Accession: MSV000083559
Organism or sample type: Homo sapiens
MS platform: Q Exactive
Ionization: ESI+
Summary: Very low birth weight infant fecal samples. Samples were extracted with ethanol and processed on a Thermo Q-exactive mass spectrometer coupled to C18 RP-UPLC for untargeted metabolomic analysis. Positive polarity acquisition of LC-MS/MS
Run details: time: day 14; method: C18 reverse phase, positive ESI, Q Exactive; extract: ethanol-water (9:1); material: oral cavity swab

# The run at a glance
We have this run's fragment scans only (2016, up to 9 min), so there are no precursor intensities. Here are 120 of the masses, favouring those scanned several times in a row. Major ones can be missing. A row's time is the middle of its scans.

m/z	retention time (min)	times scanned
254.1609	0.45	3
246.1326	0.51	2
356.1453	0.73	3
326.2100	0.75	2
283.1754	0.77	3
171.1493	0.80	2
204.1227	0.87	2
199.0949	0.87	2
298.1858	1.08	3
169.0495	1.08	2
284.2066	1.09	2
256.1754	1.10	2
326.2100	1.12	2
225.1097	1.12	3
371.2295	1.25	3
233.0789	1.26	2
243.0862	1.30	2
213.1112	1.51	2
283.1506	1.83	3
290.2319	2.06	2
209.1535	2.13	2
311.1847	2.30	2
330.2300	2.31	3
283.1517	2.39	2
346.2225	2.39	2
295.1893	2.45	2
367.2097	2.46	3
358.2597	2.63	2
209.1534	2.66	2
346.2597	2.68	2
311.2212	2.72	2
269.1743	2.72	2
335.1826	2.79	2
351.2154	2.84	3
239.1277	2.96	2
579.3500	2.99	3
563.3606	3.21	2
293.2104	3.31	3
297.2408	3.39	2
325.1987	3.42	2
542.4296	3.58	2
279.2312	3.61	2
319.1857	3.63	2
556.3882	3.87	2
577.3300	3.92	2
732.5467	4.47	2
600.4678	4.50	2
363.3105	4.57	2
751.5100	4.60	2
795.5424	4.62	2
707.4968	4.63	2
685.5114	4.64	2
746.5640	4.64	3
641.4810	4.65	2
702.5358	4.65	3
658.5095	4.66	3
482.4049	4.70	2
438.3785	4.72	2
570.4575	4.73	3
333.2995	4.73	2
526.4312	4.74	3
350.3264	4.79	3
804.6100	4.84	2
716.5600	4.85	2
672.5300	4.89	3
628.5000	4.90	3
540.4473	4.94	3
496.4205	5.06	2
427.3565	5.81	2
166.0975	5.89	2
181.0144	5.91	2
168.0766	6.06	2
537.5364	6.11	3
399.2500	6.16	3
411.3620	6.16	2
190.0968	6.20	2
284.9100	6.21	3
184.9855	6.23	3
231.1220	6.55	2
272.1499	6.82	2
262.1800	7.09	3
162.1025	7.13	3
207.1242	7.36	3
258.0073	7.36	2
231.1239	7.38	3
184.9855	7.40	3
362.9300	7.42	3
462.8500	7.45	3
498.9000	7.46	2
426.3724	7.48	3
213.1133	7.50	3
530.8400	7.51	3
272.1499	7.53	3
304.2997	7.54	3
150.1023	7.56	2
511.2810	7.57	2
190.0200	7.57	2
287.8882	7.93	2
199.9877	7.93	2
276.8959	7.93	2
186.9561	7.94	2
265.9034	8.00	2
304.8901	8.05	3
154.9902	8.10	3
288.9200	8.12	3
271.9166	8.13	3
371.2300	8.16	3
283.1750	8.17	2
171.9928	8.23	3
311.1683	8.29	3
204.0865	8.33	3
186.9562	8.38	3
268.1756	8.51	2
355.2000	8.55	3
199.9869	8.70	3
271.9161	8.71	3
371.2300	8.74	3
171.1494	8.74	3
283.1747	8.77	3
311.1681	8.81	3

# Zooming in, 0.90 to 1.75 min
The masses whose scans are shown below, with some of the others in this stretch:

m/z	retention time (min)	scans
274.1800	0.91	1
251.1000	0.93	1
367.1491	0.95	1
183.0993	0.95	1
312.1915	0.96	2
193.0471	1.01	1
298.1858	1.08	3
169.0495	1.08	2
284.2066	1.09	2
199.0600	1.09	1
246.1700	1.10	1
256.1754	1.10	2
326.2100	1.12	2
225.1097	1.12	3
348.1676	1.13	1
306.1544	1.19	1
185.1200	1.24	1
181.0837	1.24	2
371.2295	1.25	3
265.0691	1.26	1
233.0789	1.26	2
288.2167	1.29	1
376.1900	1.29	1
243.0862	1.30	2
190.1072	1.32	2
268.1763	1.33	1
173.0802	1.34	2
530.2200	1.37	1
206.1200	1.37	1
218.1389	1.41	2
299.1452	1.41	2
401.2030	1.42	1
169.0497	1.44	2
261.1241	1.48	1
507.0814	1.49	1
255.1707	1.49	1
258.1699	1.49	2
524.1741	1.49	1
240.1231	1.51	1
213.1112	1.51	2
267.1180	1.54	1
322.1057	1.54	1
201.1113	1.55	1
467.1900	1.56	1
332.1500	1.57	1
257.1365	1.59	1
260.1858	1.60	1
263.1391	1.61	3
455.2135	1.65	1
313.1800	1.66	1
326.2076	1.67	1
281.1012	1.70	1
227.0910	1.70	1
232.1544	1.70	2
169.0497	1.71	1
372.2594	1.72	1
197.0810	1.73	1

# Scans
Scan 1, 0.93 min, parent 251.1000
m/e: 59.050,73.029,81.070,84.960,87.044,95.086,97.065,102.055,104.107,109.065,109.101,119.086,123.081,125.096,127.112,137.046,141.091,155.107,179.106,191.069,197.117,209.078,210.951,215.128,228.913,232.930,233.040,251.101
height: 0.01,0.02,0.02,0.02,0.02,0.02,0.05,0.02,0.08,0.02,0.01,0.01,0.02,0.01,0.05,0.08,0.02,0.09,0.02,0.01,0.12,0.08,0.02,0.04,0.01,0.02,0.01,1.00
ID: Ion formula probably C10H16N2NaO4+. Another ion of the same compound would help confirm this.
Peaks: 251.101 = C10H16N2NaO4+ (precursor); 209.078 = C9H14NaO4+ loss of CH2N2; 155.107 = C9H15O2+ loss of CHN2NaO2; 141.091 = C8H13O2+; 127.112 = C8H15O+; 125.096 = C8H13O+; 123.081 = C8H11O+; 119.086 = C9H11+; 109.101 = C8H13+; 109.065 = C7H9O+; 104.107 = C5H14NO+; 102.055 = C4H8NO2+; 97.065 = C6H9O+; 95.086 = C7H11+; 87.044 = C4H7O2+; 81.070 = C6H9+; 73.029 = C3H5O2+; 59.050 = C3H7O+

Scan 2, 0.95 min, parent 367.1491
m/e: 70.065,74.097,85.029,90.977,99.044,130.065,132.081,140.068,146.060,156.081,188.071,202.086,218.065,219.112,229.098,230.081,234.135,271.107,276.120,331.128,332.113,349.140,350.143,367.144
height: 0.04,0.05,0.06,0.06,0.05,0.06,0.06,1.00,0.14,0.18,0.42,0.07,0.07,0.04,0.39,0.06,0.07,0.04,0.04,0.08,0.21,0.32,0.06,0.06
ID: The ion is C17H23N2O7+. A better scan would help confirm this.
Peaks: 349.140 = C17H21N2O6+ loss of H2O; 332.113 = C17H18NO6+ loss of H2O + NH3; 331.128 = C17H19N2O5+ loss of 2 H2O; 271.107 = C15H15N2O3+; 230.081 = C13H12NO3+; 229.098 = C13H13N2O2+; 219.112 = C12H15N2O2+; 218.065 = C8H12NO6+; 202.086 = C12H12NO2+; 188.071 = C11H10NO2+; 156.081 = C11H10N+; 146.060 = C9H8NO+; 132.081 = C9H10N+; 130.065 = C9H8N+; 99.044 = C5H7O2+; 85.029 = C4H5O2+; 74.097 = C4H12N+; 70.065 = C4H8N+

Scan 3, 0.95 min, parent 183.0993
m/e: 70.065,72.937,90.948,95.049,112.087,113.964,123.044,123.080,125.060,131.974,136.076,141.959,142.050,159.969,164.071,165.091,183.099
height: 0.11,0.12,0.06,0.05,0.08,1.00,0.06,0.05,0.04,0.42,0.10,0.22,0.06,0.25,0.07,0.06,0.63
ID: The ion is C6H11N6O+. A better scan would help confirm this. Some main peaks are unassigned, so the spectrum may be mixed.

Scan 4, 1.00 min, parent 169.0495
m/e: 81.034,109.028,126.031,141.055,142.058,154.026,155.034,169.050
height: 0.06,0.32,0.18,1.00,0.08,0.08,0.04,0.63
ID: Likely formula C8H8O4 ([M+H]+, ion C8H9O4+).
Peaks: 169.050 = C8H9O4+ (precursor); 155.034 = C7H7O4+ loss of CH2; 141.055 = C7H9O3+ loss of CO; 126.031 = C6H6O3+•; 109.028 = C6H5O2+ loss of C2H4O2; 81.034 = C5H5O+ loss of C3H4O3

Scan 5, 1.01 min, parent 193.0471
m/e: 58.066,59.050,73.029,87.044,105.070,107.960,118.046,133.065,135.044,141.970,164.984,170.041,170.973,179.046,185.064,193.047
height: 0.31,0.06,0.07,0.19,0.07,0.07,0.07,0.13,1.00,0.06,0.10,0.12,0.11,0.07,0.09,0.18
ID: Likely formula C8H10O4 ([M+Na]+, ion C8H10NaO4+). Another ion of the same compound would help confirm this.
Peaks: 193.047 = C8H10NaO4+ (precursor); 135.044 = C8H7O2+; 87.044 = C4H7O2+; 73.029 = C3H5O2+; 59.050 = C3H7O+

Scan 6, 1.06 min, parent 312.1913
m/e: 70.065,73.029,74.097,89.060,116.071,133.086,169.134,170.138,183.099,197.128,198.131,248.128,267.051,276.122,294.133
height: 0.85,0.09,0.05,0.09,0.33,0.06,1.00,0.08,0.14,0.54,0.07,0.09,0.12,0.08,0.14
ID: Likely formula C15H25N3O4 ([M+H]+, ion C15H26N3O4+).
Peaks: 248.128 = C14H18NO3+; 197.128 = C10H17N2O2+; 169.134 = C9H17N2O+; 116.071 = C5H10NO2+; 74.097 = C4H12N+; 73.029 = C3H5O2+; 70.065 = C4H8N+
Candidates for C15H25N3O4 [M+H]+, with the chance of each: Pro-Val-Pro, CC(C)C(NC(=O)C1CCCN1)C(=O)N1CCCC1C(=O)O (0.15); Val-pro-pro, CC(C)C(N)C(=O)N1CCCC1C(=O)N1CCCC1C(=O)O (0.12); none of these (0.73)

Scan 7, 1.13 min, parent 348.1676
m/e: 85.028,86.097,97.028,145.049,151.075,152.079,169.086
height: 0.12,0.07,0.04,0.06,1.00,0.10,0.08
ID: Likely formula C15H22O8 ([M+NH4]+, ion C15H26NO8+).
Peaks: 169.086 = C9H13O3+; 151.075 = C9H11O2+; 145.049 = C6H9O4+; 97.028 = C5H5O2+; 85.028 = C4H5O2+

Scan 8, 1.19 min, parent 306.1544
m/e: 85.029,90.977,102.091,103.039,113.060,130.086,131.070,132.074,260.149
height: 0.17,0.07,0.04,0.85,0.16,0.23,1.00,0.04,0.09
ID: Ion formula probably C13H24NO7+.
Peaks: 260.149 = C12H22NO5+ loss of CH2O2; 131.070 = C6H11O3+; 130.086 = C6H12NO2+; 113.060 = C6H9O2+; 103.039 = C4H7O3+; 102.091 = C5H12NO+; 85.029 = C4H5O2+

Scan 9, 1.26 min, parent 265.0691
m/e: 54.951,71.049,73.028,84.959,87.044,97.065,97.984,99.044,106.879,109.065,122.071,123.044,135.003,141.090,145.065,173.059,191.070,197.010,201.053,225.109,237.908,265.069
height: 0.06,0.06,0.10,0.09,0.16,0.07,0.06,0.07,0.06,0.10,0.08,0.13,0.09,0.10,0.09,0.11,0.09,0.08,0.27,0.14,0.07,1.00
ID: Ion formula probably C13H13O6+. A better scan would help confirm this.

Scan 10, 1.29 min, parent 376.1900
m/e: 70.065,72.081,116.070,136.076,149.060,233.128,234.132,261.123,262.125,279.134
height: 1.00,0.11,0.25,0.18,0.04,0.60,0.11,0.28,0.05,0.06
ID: Fragments with one fitting formula: 136.076 C8H10NO+, 116.070 C5H10NO2+, 72.081 C4H10N+, 70.065 C4H8N+. Possible markers: 136.076 (tyrosine immonium), 70.065 (proline immonium). Tentative formulas, best first: C16H30N3O5S+, score 0.20.

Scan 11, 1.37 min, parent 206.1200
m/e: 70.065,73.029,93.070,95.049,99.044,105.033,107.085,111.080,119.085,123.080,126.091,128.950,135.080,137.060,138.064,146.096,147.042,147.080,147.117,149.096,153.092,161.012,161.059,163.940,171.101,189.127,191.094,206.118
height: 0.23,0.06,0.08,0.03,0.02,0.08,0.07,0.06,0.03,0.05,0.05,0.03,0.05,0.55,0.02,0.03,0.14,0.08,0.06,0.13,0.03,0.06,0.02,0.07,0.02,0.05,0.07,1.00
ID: Fragments with one fitting formula: 73.029 C3H5O2+, 70.065 C4H8N+. Possible markers: 70.065 (proline immonium).

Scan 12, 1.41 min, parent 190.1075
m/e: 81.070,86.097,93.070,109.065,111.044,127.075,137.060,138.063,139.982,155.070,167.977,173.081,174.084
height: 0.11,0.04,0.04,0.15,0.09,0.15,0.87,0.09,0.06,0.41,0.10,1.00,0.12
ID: The ion is C8H16NO4+.
Peaks: 173.081 = C8H13O4+ loss of NH3; 155.070 = C8H11O3+ loss of H2O + NH3; 137.060 = C8H9O2+ loss of 2 H2O + NH3; 127.075 = C7H11O2+ loss of CH5NO2; 111.044 = C6H7O2+; 109.065 = C7H9O+; 93.070 = C7H9+; 81.070 = C6H9+

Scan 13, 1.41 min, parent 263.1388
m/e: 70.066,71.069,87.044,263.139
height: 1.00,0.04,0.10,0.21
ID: The ion is C14H19N2O3+. Class: Carboxylic acids and derivatives.
Peaks: 263.139 = C14H19N2O3+ (precursor); 87.044 = C4H7O2+; 70.066 = C4H8N+

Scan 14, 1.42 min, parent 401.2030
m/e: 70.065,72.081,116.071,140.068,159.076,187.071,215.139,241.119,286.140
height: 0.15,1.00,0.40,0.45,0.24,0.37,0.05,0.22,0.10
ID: Likely formula C17H28N4O7 ([M+H]+, ion C17H29N4O7+).
Peaks: 286.140 = C12H20N3O5+; 241.119 = C11H17N2O4+; 215.139 = C10H19N2O3+; 187.071 = C7H11N2O4+; 159.076 = C6H11N2O3+; 116.071 = C5H10NO2+; 72.081 = C4H10N+; 70.065 = C4H8N+

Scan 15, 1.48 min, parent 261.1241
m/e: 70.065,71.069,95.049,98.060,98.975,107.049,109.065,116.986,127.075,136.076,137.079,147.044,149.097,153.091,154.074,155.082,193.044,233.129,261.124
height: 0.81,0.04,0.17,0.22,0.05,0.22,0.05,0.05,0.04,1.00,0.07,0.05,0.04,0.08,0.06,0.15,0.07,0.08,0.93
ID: [M+H]+ of C14H16N2O3. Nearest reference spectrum cyclo(tyrosyl-prolyl), O=C1C(Cc2ccc(O)cc2)N=C(O)C2CCCN12; the fit is partial, so an isomer is as likely. Compound class: Organic acids and derivatives / Carboxylic acids and derivatives.
Peaks: 261.124 = C14H17N2O3+ (precursor); 233.129 = C13H17N2O2+ loss of CO; 155.082 = C7H11N2O2+; 147.044 = C9H7O2+; 136.076 = C8H10NO+; 107.049 = C7H7O+; 98.060 = C5H8NO+; 70.065 = C4H8N+

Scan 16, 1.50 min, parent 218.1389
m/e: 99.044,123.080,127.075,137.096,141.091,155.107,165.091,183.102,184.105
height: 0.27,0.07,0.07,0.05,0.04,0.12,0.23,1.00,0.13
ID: The ion is C10H20NO4+.
Peaks: 183.102 = C10H15O3+ loss of H2O + NH3; 165.091 = C10H13O2+ loss of 2 H2O + NH3; 155.107 = C9H15O2+ loss of CH5NO2; 141.091 = C8H13O2+ loss of C2H7NO2; 137.096 = C9H13O+; 127.075 = C7H11O2+ loss of C3H9NO2; 123.080 = C8H11O+; 99.044 = C5H7O2+

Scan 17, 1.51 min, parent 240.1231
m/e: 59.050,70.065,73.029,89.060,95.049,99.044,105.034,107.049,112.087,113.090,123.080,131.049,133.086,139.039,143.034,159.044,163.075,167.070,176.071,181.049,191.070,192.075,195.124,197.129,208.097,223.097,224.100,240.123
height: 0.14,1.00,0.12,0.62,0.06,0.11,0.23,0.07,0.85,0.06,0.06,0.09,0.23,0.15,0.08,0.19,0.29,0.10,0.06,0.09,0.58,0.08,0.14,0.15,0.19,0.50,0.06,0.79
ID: The ion is C12H18NO4+.
Peaks: 240.123 = C12H18NO4+ (precursor); 223.097 = C12H15O4+ loss of NH3; 208.097 = C11H14NO3+ loss of CH4O; 191.070 = C11H11O3+; 181.049 = C9H9O4+ loss of C3H9N; 176.071 = C10H10NO2+; 167.070 = C9H11O3+ loss of C3H7NO; 163.075 = C10H11O2+ loss of C2H7NO2; 159.044 = C10H7O2+; 143.034 = C6H7O4+ loss of C6H11N; 139.039 = C7H7O3+; 133.086 = C6H13O3+; 131.049 = C9H7O+; 123.080 = C8H11O+; 107.049 = C7H7O+; 105.034 = C7H5O+; 99.044 = C5H7O2+; 95.049 = C6H7O+; 89.060 = C4H9O2+; 73.029 = C3H5O2+; 59.050 = C3H7O+

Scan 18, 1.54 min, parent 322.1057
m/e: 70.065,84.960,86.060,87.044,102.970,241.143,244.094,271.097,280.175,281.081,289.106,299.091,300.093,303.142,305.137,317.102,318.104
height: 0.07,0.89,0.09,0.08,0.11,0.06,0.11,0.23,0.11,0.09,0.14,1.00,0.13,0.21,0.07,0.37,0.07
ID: Probably not a sample metabolite as such: calcium adduct ion, CaC13H20N3O4+.

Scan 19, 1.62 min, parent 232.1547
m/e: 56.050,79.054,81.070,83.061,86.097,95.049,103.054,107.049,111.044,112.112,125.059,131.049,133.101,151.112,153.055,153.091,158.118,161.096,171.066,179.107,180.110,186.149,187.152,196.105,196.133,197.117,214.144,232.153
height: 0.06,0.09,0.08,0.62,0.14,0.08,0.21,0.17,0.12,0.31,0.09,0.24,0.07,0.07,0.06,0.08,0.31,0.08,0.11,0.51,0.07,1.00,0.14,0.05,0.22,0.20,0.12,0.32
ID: The ion is C11H22NO4+.
Peaks: 232.153 = C11H22NO4+ (precursor); 214.144 = C11H20NO3+ loss of H2O; 197.117 = C11H17O3+ loss of H2O + NH3; 196.133 = C11H18NO2+ loss of 2 H2O; 186.149 = C10H20NO2+ loss of CH2O2; 179.107 = C11H15O2+ loss of 2 H2O + NH3; 161.096 = C11H13O+; 158.118 = C8H16NO2+ loss of C3H6O2; 153.091 = C9H13O2+; 151.112 = C10H15O+; 133.101 = C10H13+; 125.059 = C7H9O2+; 112.112 = C7H14N+; 111.044 = C6H7O2+; 107.049 = C7H7O+; 103.054 = C8H7+; 95.049 = C6H7O+; 86.097 = C5H12N+; 81.070 = C6H9+; 79.054 = C6H7+; 56.050 = C3H6N+

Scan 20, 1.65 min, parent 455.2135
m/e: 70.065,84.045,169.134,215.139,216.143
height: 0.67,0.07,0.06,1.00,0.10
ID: The ion is C20H31N4O8+.
Peaks: 215.139 = C10H19N2O3+; 169.134 = C9H17N2O+; 84.045 = C4H6NO+; 70.065 = C4H8N+

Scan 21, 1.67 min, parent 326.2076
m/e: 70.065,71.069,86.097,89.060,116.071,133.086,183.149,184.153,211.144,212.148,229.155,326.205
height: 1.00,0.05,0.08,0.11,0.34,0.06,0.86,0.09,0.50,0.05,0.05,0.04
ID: Likely formula C16H27N3O4 ([M+H]+, ion C16H28N3O4+). Class: Carboxylic acids and derivatives.
Peaks: 326.205 = C16H28N3O4+ (precursor); 229.155 = C11H21N2O3+ loss of C5H7NO; 211.144 = C11H19N2O2+; 183.149 = C10H19N2O+; 116.071 = C5H10NO2+; 86.097 = C5H12N+; 70.065 = C4H8N+
Candidates for C16H27N3O4 [M+H]+, with the chance of each: Pro-Leu-Pro, CC(C)CC(NC(=O)C1CCCN1)C(=O)N1CCCC1C(=O)O (0.21); Pro-Ile-Pro, CCC(C)C(NC(=O)C1CCCN1)C(=O)N1CCCC1C(=O)O (0.18); none of these (0.61)

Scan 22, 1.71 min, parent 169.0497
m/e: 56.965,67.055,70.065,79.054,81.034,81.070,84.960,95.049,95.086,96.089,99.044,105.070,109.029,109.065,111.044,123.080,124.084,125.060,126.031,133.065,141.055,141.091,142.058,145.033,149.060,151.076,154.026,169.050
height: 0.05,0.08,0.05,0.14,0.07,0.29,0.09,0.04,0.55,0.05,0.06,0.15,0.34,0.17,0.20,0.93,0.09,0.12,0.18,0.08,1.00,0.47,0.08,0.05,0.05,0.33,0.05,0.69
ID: Likely formula C8H8O4 ([M+H]+, ion C8H9O4+).
Peaks: 169.050 = C8H9O4+ (precursor); 141.055 = C7H9O3+ loss of CO; 126.031 = C6H6O3+•; 125.060 = C7H9O2+ loss of CO2; 111.044 = C6H7O2+ loss of C2H2O2; 109.029 = C6H5O2+ loss of C2H4O2; 99.044 = C5H7O2+ loss of C3H2O2; 95.049 = C6H7O+ loss of C2H2O3; 81.070 = C6H9+ loss of C2O4; 81.034 = C5H5O+ loss of C3H4O3; 79.054 = C6H7+ loss of C2H2O4; 67.055 = C5H7+
Candidates for C8H8O4 [M+H]+, with the chance of each: 2,6-Dimethoxyquinone, COC1=CC(=O)C=C(OC)C1=O (0.18); 2,5-Dimethoxy-1,4-benzoquinone, COC1=CC(=O)C(OC)=CC1=O (0.14); 4,5-dimethoxycyclohexa-3,5-diene-1,2-dione, COC1=CC(=O)C(=O)C=C1OC (0.05); 3,5-dimethoxycyclohexa-3,5-diene-1,2-dione, COC1=CC(=O)C(=O)C(OC)=C1 (0.04); none of these (0.59)

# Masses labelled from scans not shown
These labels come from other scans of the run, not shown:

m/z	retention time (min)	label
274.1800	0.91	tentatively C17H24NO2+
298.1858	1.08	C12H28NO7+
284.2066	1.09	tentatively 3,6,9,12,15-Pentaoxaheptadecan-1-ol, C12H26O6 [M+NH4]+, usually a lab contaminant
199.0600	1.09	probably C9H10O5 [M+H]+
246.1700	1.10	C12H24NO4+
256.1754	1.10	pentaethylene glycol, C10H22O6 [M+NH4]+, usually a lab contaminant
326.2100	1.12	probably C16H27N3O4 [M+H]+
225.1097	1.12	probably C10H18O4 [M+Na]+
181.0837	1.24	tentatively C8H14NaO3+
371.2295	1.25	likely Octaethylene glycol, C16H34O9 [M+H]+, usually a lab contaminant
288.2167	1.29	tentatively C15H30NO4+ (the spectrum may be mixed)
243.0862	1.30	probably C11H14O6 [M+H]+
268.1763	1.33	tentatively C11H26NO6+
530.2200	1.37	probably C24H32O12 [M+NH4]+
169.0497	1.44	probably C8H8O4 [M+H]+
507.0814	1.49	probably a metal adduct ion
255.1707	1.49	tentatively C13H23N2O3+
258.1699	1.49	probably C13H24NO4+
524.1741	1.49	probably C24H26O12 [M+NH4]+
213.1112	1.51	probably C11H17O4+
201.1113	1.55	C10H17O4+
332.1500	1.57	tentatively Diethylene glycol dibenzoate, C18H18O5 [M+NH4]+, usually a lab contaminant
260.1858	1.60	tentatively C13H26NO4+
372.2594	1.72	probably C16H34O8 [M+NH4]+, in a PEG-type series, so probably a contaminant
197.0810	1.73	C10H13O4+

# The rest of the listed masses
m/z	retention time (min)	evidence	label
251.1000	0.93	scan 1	tentatively C10H16N2NaO4+
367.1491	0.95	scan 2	probably C17H23N2O7+
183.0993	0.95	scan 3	probably C6H11N6O+ (the spectrum may be mixed)
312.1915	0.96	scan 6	probably C15H25N3O4 [M+H]+
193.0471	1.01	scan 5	probably C8H10O4 [M+Na]+
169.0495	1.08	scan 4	probably C8H8O4 [M+H]+
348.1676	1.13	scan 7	probably C15H22O8 [M+NH4]+
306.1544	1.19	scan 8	tentatively C13H24NO7+
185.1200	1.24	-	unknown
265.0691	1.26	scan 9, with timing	tentatively C13H13O6+, though it may just be [M+Na]+ of the molecule that gives 243.0862 (C11H14O6)
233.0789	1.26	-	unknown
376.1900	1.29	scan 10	unknown
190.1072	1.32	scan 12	C8H16NO4+
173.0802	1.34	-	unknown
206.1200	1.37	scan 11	unknown
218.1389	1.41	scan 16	C10H20NO4+
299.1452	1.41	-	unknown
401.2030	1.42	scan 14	probably C17H28N4O7 [M+H]+
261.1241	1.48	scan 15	tentatively cyclo(tyrosyl-prolyl) or an isomer, C14H16N2O3 [M+H]+
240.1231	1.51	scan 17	C12H18NO4+
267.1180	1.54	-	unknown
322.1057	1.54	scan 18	probably a calcium adduct ion
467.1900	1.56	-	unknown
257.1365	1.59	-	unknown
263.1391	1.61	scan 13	C14H19N2O3+
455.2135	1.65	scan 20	C20H31N4O8+
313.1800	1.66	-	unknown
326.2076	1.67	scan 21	probably C16H27N3O4 [M+H]+
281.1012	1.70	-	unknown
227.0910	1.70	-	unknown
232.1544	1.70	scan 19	C11H22NO4+
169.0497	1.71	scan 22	probably C8H8O4 [M+H]+